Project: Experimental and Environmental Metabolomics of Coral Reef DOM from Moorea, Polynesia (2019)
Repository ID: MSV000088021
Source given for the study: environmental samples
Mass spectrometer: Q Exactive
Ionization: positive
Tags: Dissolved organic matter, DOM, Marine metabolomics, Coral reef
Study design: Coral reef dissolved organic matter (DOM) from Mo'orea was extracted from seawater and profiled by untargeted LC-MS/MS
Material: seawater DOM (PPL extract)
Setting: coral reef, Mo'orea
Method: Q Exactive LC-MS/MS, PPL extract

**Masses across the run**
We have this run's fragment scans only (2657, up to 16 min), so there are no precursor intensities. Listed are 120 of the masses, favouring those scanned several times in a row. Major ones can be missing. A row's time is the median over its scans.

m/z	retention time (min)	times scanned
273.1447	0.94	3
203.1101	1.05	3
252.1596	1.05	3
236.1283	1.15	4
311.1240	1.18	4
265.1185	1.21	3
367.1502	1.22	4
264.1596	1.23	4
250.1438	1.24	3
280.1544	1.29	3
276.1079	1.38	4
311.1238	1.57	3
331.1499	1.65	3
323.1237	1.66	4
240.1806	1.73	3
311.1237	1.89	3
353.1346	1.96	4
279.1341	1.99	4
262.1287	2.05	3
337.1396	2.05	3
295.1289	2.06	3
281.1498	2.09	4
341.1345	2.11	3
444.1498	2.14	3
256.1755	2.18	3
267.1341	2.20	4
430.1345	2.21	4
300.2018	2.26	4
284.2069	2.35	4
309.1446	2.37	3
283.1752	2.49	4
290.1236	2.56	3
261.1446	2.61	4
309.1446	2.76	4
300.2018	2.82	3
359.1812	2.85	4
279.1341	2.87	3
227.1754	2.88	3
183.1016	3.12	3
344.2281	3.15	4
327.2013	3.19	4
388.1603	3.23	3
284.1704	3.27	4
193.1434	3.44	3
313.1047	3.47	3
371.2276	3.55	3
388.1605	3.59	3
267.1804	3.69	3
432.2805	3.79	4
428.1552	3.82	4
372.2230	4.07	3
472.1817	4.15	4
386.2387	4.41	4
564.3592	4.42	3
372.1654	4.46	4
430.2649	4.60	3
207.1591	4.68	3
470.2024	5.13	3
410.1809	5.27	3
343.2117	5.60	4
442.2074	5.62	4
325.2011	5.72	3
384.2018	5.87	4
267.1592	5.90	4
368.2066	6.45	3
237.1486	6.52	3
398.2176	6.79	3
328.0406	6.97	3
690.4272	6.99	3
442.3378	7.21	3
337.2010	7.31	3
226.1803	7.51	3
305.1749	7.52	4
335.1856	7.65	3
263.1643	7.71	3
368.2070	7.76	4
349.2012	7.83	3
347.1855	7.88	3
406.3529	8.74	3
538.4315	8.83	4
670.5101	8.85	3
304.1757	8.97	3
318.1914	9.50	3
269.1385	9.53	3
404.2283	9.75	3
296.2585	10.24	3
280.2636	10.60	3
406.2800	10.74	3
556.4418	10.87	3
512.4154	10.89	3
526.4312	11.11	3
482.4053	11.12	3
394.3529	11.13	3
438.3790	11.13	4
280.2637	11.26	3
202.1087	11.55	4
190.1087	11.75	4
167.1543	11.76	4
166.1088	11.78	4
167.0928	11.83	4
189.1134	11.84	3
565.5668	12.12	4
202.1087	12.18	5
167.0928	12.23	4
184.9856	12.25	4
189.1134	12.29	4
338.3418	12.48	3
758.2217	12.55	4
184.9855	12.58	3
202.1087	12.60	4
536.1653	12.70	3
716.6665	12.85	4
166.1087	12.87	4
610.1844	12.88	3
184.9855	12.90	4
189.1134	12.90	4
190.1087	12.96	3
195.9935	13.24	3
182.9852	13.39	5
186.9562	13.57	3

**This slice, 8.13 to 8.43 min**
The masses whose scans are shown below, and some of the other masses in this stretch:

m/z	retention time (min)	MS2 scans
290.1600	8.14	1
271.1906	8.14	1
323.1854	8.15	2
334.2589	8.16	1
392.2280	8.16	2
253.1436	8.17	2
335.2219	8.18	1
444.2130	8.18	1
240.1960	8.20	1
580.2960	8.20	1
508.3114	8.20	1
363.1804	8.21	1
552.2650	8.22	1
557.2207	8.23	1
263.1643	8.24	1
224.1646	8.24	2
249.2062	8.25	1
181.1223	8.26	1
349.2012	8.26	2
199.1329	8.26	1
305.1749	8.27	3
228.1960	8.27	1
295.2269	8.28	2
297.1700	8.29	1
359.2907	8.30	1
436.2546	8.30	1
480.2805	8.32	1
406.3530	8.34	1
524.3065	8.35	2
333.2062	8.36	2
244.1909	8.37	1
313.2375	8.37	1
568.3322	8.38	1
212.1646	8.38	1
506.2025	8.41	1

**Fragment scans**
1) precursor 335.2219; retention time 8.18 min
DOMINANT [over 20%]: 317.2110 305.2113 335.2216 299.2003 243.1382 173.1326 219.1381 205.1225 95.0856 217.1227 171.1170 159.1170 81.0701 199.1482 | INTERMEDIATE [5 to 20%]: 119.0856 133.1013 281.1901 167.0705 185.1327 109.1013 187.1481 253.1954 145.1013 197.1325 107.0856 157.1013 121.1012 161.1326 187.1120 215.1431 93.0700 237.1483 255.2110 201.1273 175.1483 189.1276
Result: Ion C20H31O4+, likely [M+H]+ of C20H30O4; structure open.
Fragment ions:
335.2216 C20H31O4+ precursor
317.2110 C20H29O3+ loss of H2O
305.2113 C19H29O3+ loss of CH2O
299.2003 C20H27O2+ loss of 2 H2O
281.1901 C20H25O+ loss of 3 H2O
255.2110 C19H27+ loss of CH4O4
253.1954 C19H25+
237.1483 C14H21O3+ loss of C6H10O
219.1381 C14H19O2+ loss of C6H12O2
217.1227 C14H17O2+ loss of C6H14O2
215.1431 C15H19O+ loss of C5H12O3
205.1225 C13H17O2+ loss of C7H14O2
201.1273 C14H17O+ loss of C6H14O3
199.1482 C15H19+ loss of C5H12O4
189.1276 C13H17O+ loss of C7H14O3
187.1481 C14H19+ loss of C6H12O4
187.1120 C13H15O+ loss of C7H16O3
185.1327 C14H17+ loss of C6H14O4
175.1483 C13H19+ loss of C7H12O4
173.1326 C13H17+ loss of C7H14O4
171.1170 C13H15+ loss of C7H16O4
167.0705 C9H11O3+ loss of C11H20O
161.1326 C12H17+ loss of C8H14O4
159.1170 C12H15+ loss of C8H16O4
157.1013 C12H13+ loss of C8H18O4
145.1013 C11H13+ loss of C9H18O4
133.1013 C10H13+
121.1012 C9H13+
119.0856 C9H11+
109.1013 C8H13+
107.0856 C8H11+
95.0856 C7H11+
93.0700 C7H9+
81.0701 C6H9+

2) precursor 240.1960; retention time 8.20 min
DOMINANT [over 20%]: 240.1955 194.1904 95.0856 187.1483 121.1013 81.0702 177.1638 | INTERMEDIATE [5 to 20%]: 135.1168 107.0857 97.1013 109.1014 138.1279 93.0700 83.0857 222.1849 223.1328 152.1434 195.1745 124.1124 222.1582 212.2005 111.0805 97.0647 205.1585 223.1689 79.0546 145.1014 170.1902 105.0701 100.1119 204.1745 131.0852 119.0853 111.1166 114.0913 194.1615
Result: Ion formula C14H26NO2+; adduct and structure open.
Fragment ions:
240.1955 C14H26NO2+ precursor
223.1689 C14H23O2+ loss of NH3
222.1849 C14H24NO+ loss of H2O
212.2005 C13H26NO+ loss of CO
205.1585 C14H21O+ loss of H2O + NH3
204.1745 C14H22N+ loss of 2 H2O
195.1745 C13H23O+ loss of CH3NO
194.1904 C13H24N+ loss of CH2O2
187.1483 C14H19+ loss of 2 H2O + NH3
177.1638 C13H21+ loss of CH5NO2
170.1902 C11H24N+ loss of C3H2O2
152.1434 C10H18N+ loss of C4H8O2
145.1014 C11H13+
138.1279 C9H16N+ loss of C5H10O2
135.1168 C10H15+ loss of C4H11NO2
131.0852 C10H11+
124.1124 C8H14N+ loss of C6H12O2
121.1013 C9H13+ loss of C5H13NO2
119.0853 C9H11+
114.0913 C6H12NO+ loss of C8H14O
111.1166 C8H15+ loss of C6H11NO2
111.0805 C7H11O+ loss of C7H15NO
109.1014 C8H13+ loss of C6H13NO2
107.0857 C8H11+ loss of C6H15NO2
105.0701 C8H9+
100.1119 C6H14N+ loss of C8H12O2
97.1013 C7H13+ loss of C7H13NO2
97.0647 C6H9O+ loss of C8H17NO
95.0856 C7H11+ loss of C7H15NO2
93.0700 C7H9+ loss of C7H17NO2
83.0857 C6H11+ loss of C8H15NO2
81.0702 C6H9+ loss of C8H17NO2
79.0546 C6H7+ loss of C8H19NO2
Candidates, with the chance of each:
14-amino-14-oxotetradecanoic acid, NC(=O)CCCCCCCCCCCCC(=O)O as [M+H-H2O]+ (in silico) 11%
azacyclopentadecane-2,15-dione, O=C1CCCCCCCCCCCCC(=O)N1 as [M+H]+ 9%
13-cyanotridecanoic acid, N#CCCCCCCCCCCCCC(=O)O as [M+H]+ 5%
other 75%

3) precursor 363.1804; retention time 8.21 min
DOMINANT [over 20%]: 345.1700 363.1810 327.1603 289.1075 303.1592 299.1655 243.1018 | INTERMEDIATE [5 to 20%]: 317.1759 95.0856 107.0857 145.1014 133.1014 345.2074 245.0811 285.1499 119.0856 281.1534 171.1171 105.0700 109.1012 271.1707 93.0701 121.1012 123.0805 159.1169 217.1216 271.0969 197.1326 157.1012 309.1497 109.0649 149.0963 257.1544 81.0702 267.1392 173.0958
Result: Ion C20H27O6+, likely [M+H]+ of C20H26O6; structure open.
Fragment ions:
363.1810 C20H27O6+ precursor
345.1700 C20H25O5+ loss of H2O
327.1603 C20H23O4+ loss of 2 H2O
317.1759 C19H25O4+ loss of CH2O2
309.1497 C20H21O3+ loss of 3 H2O
303.1592 C18H23O4+ loss of C2H4O2
289.1075 C16H17O5+ loss of C4H10O
281.1534 C19H21O2+
267.1392 C18H19O2+
257.1544 C17H21O2+ loss of C3H6O4
245.0811 C14H13O4+ loss of C6H14O2
243.1018 C15H15O3+ loss of C5H12O3
217.1216 C14H17O2+ loss of C6H10O4
197.1326 C15H17+ loss of C5H10O6
173.0958 C12H13O+ loss of C8H14O5
171.1171 C13H15+ loss of C7H12O6
159.1169 C12H15+
157.1012 C12H13+
149.0963 C10H13O+
145.1014 C11H13+
133.1014 C10H13+
123.0805 C8H11O+
121.1012 C9H13+
119.0856 C9H11+
109.1012 C8H13+
109.0649 C7H9O+
107.0857 C8H11+
105.0700 C8H9+
95.0856 C7H11+
93.0701 C7H9+
81.0702 C6H9+
Candidates for C20H26O6 [M+H]+, with the chance of each:
Nodosin, C=C1C(=O)C23CC1CC(O)C2C12COC(O)C1C(C)(C)CCC2OC3=O 20%
phomactin T, CC1CC(=O)C2=C3C(=O)OC(C)(CCC31C)C(O)CCC1(C)OC1C2=O 4%
CC1COC2CC34C5CC(C(C)(C)C)C36CC(=O)OC6OC4(C(=O)O5)C12 3%
other 73%

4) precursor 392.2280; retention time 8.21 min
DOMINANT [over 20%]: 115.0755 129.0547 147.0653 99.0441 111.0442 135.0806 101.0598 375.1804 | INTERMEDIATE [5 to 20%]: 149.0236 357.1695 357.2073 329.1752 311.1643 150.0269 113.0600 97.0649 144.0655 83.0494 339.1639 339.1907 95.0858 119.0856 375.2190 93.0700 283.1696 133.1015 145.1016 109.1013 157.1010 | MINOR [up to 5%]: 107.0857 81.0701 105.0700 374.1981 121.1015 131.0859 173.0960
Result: Ion C18H34NO8+, likely [M+NH4]+ of C18H30O8; structure open.
Fragment ions:
173.0960 C12H13O+
157.1010 C12H13+
149.0236 C8H5O3+
147.0653 C6H11O4+
145.1016 C11H13+
135.0806 C9H11O+
133.1015 C10H13+
131.0859 C10H11+
129.0547 C6H9O3+
121.1015 C9H13+
119.0856 C9H11+
115.0755 C6H11O2+
113.0600 C6H9O2+
111.0442 C6H7O2+
109.1013 C8H13+
107.0857 C8H11+
105.0700 C8H9+
101.0598 C5H9O2+
99.0441 C5H7O2+
97.0649 C6H9O+
95.0858 C7H11+
93.0700 C7H9+
83.0494 C5H7O+
81.0701 C6H9+
Candidates for C18H30O8 [M+NH4]+, with the chance of each:
6-[6-(5-carboxypentoxy)-6-oxohexanoyl]oxyhexanoic acid, O=C(O)CCCCCOC(=O)CCCCC(=O)OCCCCCC(=O)O 6%
bis(6-hydroxyhexanoyl) hexanedioate, O=C(CCCCCO)OC(=O)CCCCC(=O)OC(=O)CCCCCO 5%
other 89%

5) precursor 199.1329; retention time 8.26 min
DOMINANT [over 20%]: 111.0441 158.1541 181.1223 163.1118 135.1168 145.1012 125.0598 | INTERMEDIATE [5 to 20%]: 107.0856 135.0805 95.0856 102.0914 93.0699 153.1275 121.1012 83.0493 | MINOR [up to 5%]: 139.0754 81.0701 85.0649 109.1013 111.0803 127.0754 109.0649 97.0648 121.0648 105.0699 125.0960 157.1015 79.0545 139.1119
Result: Ion formula C11H19O3+; adduct and structure open. Possibly formed in the source.
Fragment ions:
181.1223 C11H17O2+ loss of H2O
163.1118 C11H15O+ loss of 2 H2O
153.1275 C10H17O+ loss of CH2O2
145.1012 C11H13+ loss of 3 H2O
139.0754 C8H11O2+ loss of C3H8O
135.1168 C10H15+ loss of CH2O2 + H2O
135.0805 C9H11O+
125.0598 C7H9O2+ loss of C4H10O
121.1012 C9H13+ loss of C2H6O3
111.0441 C6H7O2+ loss of C5H12O
107.0856 C8H11+ loss of C3H8O3
95.0856 C7H11+ loss of C4H8O3
93.0699 C7H9+ loss of C4H10O3
85.0649 C5H9O+ loss of C6H10O2
83.0493 C5H7O+ loss of C6H12O2
81.0701 C6H9+ loss of C5H10O3

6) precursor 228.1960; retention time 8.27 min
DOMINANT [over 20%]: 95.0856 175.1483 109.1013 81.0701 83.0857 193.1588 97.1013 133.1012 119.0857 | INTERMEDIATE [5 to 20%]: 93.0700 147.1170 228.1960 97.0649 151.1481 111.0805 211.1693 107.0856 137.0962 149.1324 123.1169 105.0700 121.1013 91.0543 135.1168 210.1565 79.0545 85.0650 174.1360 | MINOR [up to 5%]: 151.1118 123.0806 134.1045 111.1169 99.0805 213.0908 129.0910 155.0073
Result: Ion formula C13H26NO2+; adduct and structure open.
Fragment ions:
228.1960 C13H26NO2+ precursor
211.1693 C13H23O2+ loss of NH3
193.1588 C13H21O+ loss of H2O + NH3
175.1483 C13H19+ loss of 2 H2O + NH3
151.1481 C11H19+ loss of C2H7NO2
151.1118 C10H15O+
149.1324 C11H17+
147.1170 C11H15+
135.1168 C10H15+
133.1012 C10H13+
123.1169 C9H15+ loss of C4H11NO2
123.0806 C8H11O+
121.1013 C9H13+
119.0857 C9H11+
111.1169 C8H15+ loss of C5H11NO2
111.0805 C7H11O+ loss of C6H15NO
109.1013 C8H13+ loss of C5H13NO2
107.0856 C8H11+
105.0700 C8H9+
99.0805 C6H11O+ loss of C7H15NO
97.1013 C7H13+ loss of C6H13NO2
97.0649 C6H9O+ loss of C7H17NO
95.0856 C7H11+ loss of C6H15NO2
93.0700 C7H9+
91.0543 C7H7+
85.0650 C5H9O+ loss of C8H17NO
83.0857 C6H11+ loss of C7H15NO2
81.0701 C6H9+ loss of C7H17NO2
79.0545 C6H7+

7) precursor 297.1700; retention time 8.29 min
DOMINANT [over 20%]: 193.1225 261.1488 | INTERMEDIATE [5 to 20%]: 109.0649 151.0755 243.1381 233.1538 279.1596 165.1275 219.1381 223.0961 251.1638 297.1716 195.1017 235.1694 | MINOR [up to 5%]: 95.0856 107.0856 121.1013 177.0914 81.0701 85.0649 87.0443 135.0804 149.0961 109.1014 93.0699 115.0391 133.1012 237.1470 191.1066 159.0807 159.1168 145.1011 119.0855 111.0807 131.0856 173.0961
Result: Ion formula C16H25O5+; adduct and structure open.
Fragment ions:
297.1716 C16H25O5+ precursor
279.1596 C16H23O4+ loss of H2O
261.1488 C16H21O3+ loss of 2 H2O
251.1638 C15H23O3+ loss of CH2O2
243.1381 C16H19O2+ loss of 3 H2O
235.1694 C15H23O2+ loss of CH2O3
233.1538 C15H21O2+ loss of CH2O2 + H2O
223.0961 C12H15O4+ loss of C4H10O
219.1381 C14H19O2+ loss of C2H6O3
195.1017 C11H15O3+ loss of C5H10O2
193.1225 C12H17O2+ loss of C4H8O3
177.0914 C11H13O2+ loss of C5H12O3
165.1275 C11H17O+ loss of C5H8O4
151.0755 C9H11O2+ loss of C7H14O3
121.1013 C9H13+ loss of C7H12O5
109.0649 C7H9O+ loss of C9H16O4
107.0856 C8H11+ loss of C8H14O5
95.0856 C7H11+
85.0649 C5H9O+
81.0701 C6H9+

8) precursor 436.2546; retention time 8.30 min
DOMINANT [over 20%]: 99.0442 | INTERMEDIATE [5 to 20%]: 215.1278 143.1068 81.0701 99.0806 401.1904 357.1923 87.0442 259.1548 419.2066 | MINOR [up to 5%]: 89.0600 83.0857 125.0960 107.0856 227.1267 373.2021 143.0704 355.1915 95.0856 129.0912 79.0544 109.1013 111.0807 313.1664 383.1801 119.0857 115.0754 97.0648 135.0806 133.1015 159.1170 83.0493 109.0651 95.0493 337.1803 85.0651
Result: Ion C20H38NO9+, likely [M+NH4]+ of C20H34O9; structure open.
Fragment ions:
259.1548 C13H23O5+ loss of C7H15NO4
215.1278 C11H19O4+
143.1068 C8H15O2+
99.0806 C6H11O+
99.0442 C5H7O2+
89.0600 C4H9O2+
87.0442 C4H7O2+
81.0701 C6H9+

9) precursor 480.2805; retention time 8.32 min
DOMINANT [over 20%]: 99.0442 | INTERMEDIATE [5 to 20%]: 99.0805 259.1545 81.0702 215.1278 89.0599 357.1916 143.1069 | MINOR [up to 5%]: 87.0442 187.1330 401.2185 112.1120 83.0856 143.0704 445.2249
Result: Ion C22H42NO10+, likely [M+NH4]+ of C22H38O10; structure open.
Fragment ions:
259.1545 C13H23O5+
215.1278 C11H19O4+
187.1330 C10H19O3+
143.1069 C8H15O2+
99.0805 C6H11O+
99.0442 C5H7O2+
89.0599 C4H9O2+
87.0442 C4H7O2+
81.0702 C6H9+

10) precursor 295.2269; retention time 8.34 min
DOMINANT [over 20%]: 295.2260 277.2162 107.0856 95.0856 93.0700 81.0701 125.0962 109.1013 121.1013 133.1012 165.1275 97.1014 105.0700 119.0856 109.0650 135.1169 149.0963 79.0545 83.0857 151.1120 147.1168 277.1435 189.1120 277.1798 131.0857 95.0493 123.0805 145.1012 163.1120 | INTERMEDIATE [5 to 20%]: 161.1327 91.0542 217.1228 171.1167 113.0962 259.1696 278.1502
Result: Ion formula C18H31O3+; adduct and structure open.
Fragment ions:
295.2260 C18H31O3+ precursor
277.2162 C18H29O2+ loss of H2O
165.1275 C11H17O+ loss of C7H14O2
163.1120 C11H15O+ loss of C7H16O2
161.1327 C12H17+ loss of C6H14O3
151.1120 C10H15O+ loss of C8H16O2
149.0963 C10H13O+ loss of C8H18O2
147.1168 C11H15+ loss of C7H16O3
145.1012 C11H13+
135.1169 C10H15+ loss of C8H16O3
133.1012 C10H13+ loss of C8H18O3
131.0857 C10H11+
125.0962 C8H13O+ loss of C10H18O2
123.0805 C8H11O+ loss of C10H20O2
121.1013 C9H13+ loss of C9H18O3
119.0856 C9H11+ loss of C9H20O3
113.0962 C7H13O+ loss of C11H18O2
109.1013 C8H13+ loss of C10H18O3
109.0650 C7H9O+ loss of C11H22O2
107.0856 C8H11+ loss of C10H20O3
105.0700 C8H9+ loss of C10H22O3
97.1014 C7H13+ loss of C11H18O3
95.0856 C7H11+
95.0493 C6H7O+
93.0700 C7H9+
91.0542 C7H7+
83.0857 C6H11+
81.0701 C6H9+
79.0545 C6H7+

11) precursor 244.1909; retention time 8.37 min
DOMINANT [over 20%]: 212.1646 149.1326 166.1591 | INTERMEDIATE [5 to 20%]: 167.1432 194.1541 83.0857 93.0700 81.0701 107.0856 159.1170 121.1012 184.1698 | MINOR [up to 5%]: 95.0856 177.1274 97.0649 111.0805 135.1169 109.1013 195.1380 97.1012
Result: Ion C13H26NO3+, likely [M+H]+ of C13H25NO3; structure open.
Fragment ions:
212.1646 C12H22NO2+ loss of CH4O
194.1541 C12H20NO+
184.1698 C11H22NO+ loss of C2H4O2
177.1274 C12H17O+
167.1432 C11H19O+ loss of C2H7NO2
166.1591 C11H20N+ loss of C2H6O3
159.1170 C12H15+
149.1326 C11H17+
121.1012 C9H13+
111.0805 C7H11O+ loss of C6H15NO2
107.0856 C8H11+
97.0649 C6H9O+ loss of C7H17NO2
95.0856 C7H11+ loss of C6H15NO3
93.0700 C7H9+
83.0857 C6H11+ loss of C7H15NO3
81.0701 C6H9+ loss of C7H17NO3

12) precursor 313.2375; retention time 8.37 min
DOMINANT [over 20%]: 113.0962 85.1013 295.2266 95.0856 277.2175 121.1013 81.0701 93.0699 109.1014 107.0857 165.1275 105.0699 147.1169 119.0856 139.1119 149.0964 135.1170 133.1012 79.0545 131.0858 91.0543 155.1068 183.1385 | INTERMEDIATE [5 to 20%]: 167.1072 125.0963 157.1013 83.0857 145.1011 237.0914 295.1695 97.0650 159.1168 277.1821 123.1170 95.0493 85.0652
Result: Ion formula C18H33O4+; adduct and structure open.
Fragment ions:
295.2266 C18H31O3+ loss of H2O
183.1385 C11H19O2+ loss of C7H14O2
167.1072 C10H15O2+ loss of C8H18O2
165.1275 C11H17O+ loss of C7H16O3
159.1168 C12H15+
157.1013 C12H13+
155.1068 C9H15O2+ loss of C9H18O2
149.0964 C10H13O+
147.1169 C11H15+
145.1011 C11H13+
139.1119 C9H15O+ loss of C9H18O3
135.1170 C10H15+ loss of C8H18O4
133.1012 C10H13+
131.0858 C10H11+
125.0963 C8H13O+ loss of C10H20O3
123.1170 C9H15+ loss of C9H18O4
121.1013 C9H13+ loss of C9H20O4
119.0856 C9H11+
113.0962 C7H13O+
109.1014 C8H13+
107.0857 C8H11+
105.0699 C8H9+
97.0650 C6H9O+
95.0856 C7H11+
95.0493 C6H7O+
93.0699 C7H9+
91.0543 C7H7+
85.1013 C6H13+
85.0652 C5H9O+
83.0857 C6H11+
81.0701 C6H9+
79.0545 C6H7+

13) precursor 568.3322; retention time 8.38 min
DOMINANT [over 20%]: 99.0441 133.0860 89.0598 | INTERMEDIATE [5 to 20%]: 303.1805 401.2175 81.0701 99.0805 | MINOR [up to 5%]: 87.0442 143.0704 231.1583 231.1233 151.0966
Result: Ion C26H50NO12+, likely [M+NH4]+ of C26H46O12; structure open. Class: Carboxylic acids and derivatives.
Fragment ions:
303.1805 C15H27O6+
143.0704 C7H11O3+
133.0860 C6H13O3+
99.0805 C6H11O+
99.0441 C5H7O2+
89.0598 C4H9O2+
87.0442 C4H7O2+
81.0701 C6H9+

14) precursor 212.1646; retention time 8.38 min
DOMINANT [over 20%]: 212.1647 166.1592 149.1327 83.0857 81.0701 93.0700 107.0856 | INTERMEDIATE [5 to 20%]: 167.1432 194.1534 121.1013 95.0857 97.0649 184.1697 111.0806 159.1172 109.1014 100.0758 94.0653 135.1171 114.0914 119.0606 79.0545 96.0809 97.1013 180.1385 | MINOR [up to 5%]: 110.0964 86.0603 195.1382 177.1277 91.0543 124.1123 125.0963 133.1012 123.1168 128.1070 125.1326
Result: Ion formula C12H22NO2+; adduct and structure open.
Fragment ions:
212.1647 C12H22NO2+ precursor
195.1382 C12H19O2+ loss of NH3
194.1534 C12H20NO+ loss of H2O
184.1697 C11H22NO+ loss of CO
180.1385 C11H18NO+ loss of CH4O
177.1277 C12H17O+ loss of H2O + NH3
167.1432 C11H19O+ loss of CH3NO
166.1592 C11H20N+ loss of CH2O2
159.1172 C12H15+ loss of 2 H2O + NH3
149.1327 C11H17+ loss of CH5NO2
135.1171 C10H15+ loss of C2H7NO2
125.0963 C8H13O+ loss of C4H9NO
124.1123 C8H14N+ loss of C4H8O2
121.1013 C9H13+ loss of C3H9NO2
114.0914 C6H12NO+ loss of C6H10O
111.0806 C7H11O+ loss of C5H11NO
110.0964 C7H12N+ loss of C5H10O2
109.1014 C8H13+ loss of C4H9NO2
107.0856 C8H11+ loss of C4H11NO2
100.0758 C5H10NO+ loss of C7H12O
97.1013 C7H13+ loss of C5H9NO2
97.0649 C6H9O+ loss of C6H13NO
96.0809 C6H10N+ loss of C6H12O2
95.0857 C7H11+ loss of C5H11NO2
94.0653 C6H8N+ loss of C6H14O2
93.0700 C7H9+ loss of C5H13NO2
91.0543 C7H7+
86.0603 C4H8NO+ loss of C8H14O
83.0857 C6H11+ loss of C6H11NO2
81.0701 C6H9+ loss of C6H13NO2
79.0545 C6H7+ loss of C6H15NO2

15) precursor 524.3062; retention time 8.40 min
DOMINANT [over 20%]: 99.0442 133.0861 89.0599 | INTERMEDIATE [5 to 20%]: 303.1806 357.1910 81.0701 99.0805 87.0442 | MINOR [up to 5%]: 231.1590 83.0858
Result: Ion C24H46NO11+, likely [M+NH4]+ of C24H42O11; structure open.
Fragment ions:
303.1806 C15H27O6+
231.1590 C12H23O4+
133.0861 C6H13O3+
99.0805 C6H11O+
99.0442 C5H7O2+
89.0599 C4H9O2+
87.0442 C4H7O2+
81.0701 C6H9+

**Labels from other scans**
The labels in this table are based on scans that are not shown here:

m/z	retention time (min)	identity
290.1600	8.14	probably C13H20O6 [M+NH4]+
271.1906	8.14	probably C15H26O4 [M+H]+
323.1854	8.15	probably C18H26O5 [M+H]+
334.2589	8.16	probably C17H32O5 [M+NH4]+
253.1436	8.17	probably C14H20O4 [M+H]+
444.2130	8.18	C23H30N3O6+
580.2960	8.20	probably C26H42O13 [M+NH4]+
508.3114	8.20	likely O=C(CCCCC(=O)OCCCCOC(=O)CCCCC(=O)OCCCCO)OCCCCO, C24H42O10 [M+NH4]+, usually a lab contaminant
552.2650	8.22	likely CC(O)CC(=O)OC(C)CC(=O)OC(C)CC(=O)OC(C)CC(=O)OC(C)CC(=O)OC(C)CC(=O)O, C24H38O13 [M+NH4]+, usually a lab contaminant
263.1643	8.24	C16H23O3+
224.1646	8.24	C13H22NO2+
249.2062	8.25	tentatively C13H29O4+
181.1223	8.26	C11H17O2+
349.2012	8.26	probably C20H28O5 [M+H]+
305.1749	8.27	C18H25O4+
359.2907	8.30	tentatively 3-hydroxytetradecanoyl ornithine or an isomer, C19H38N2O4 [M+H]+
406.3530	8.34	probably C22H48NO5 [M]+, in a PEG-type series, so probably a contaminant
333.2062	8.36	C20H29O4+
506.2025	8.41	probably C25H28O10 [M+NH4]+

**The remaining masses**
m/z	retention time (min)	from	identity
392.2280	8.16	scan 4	probably C18H30O8 [M+NH4]+, in a PEG-type series, so probably a contaminant
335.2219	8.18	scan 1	probably C20H30O4 [M+H]+
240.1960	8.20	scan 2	C14H26NO2+
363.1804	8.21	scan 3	probably C20H26O6 [M+H]+
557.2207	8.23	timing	probably [M+Na]+ of the molecule that gives 552.2650 (C24H38O13), usually a lab contaminant
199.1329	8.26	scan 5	C11H19O3+
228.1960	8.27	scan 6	C13H26NO2+
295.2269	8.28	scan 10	C18H31O3+
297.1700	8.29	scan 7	C16H25O5+
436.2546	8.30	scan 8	probably C20H34O9 [M+NH4]+, in a PEG-type series, so probably a contaminant
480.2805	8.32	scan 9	probably C22H38O10 [M+NH4]+, in a PEG-type series, so probably a contaminant
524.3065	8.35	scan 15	probably C24H42O11 [M+NH4]+, in a PEG-type series, so probably a contaminant
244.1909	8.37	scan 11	probably C13H25NO3 [M+H]+
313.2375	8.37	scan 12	C18H33O4+
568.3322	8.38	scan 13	probably C26H46O12 [M+NH4]+, in a PEG-type series, so probably a contaminant
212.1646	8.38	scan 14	C12H22NO2+

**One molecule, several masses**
- At 8.22 min, 2 masses probably come from one molecule, likely CC(O)CC(=O)OC(C)CC(=O)OC(C)CC(=O)OC(C)CC(=O)OC(C)CC(=O)OC(C)CC(=O)O (C24H38O13), usually a lab contaminant: 552.2650 [M+NH4]+ and 557.2207 [M+Na]+.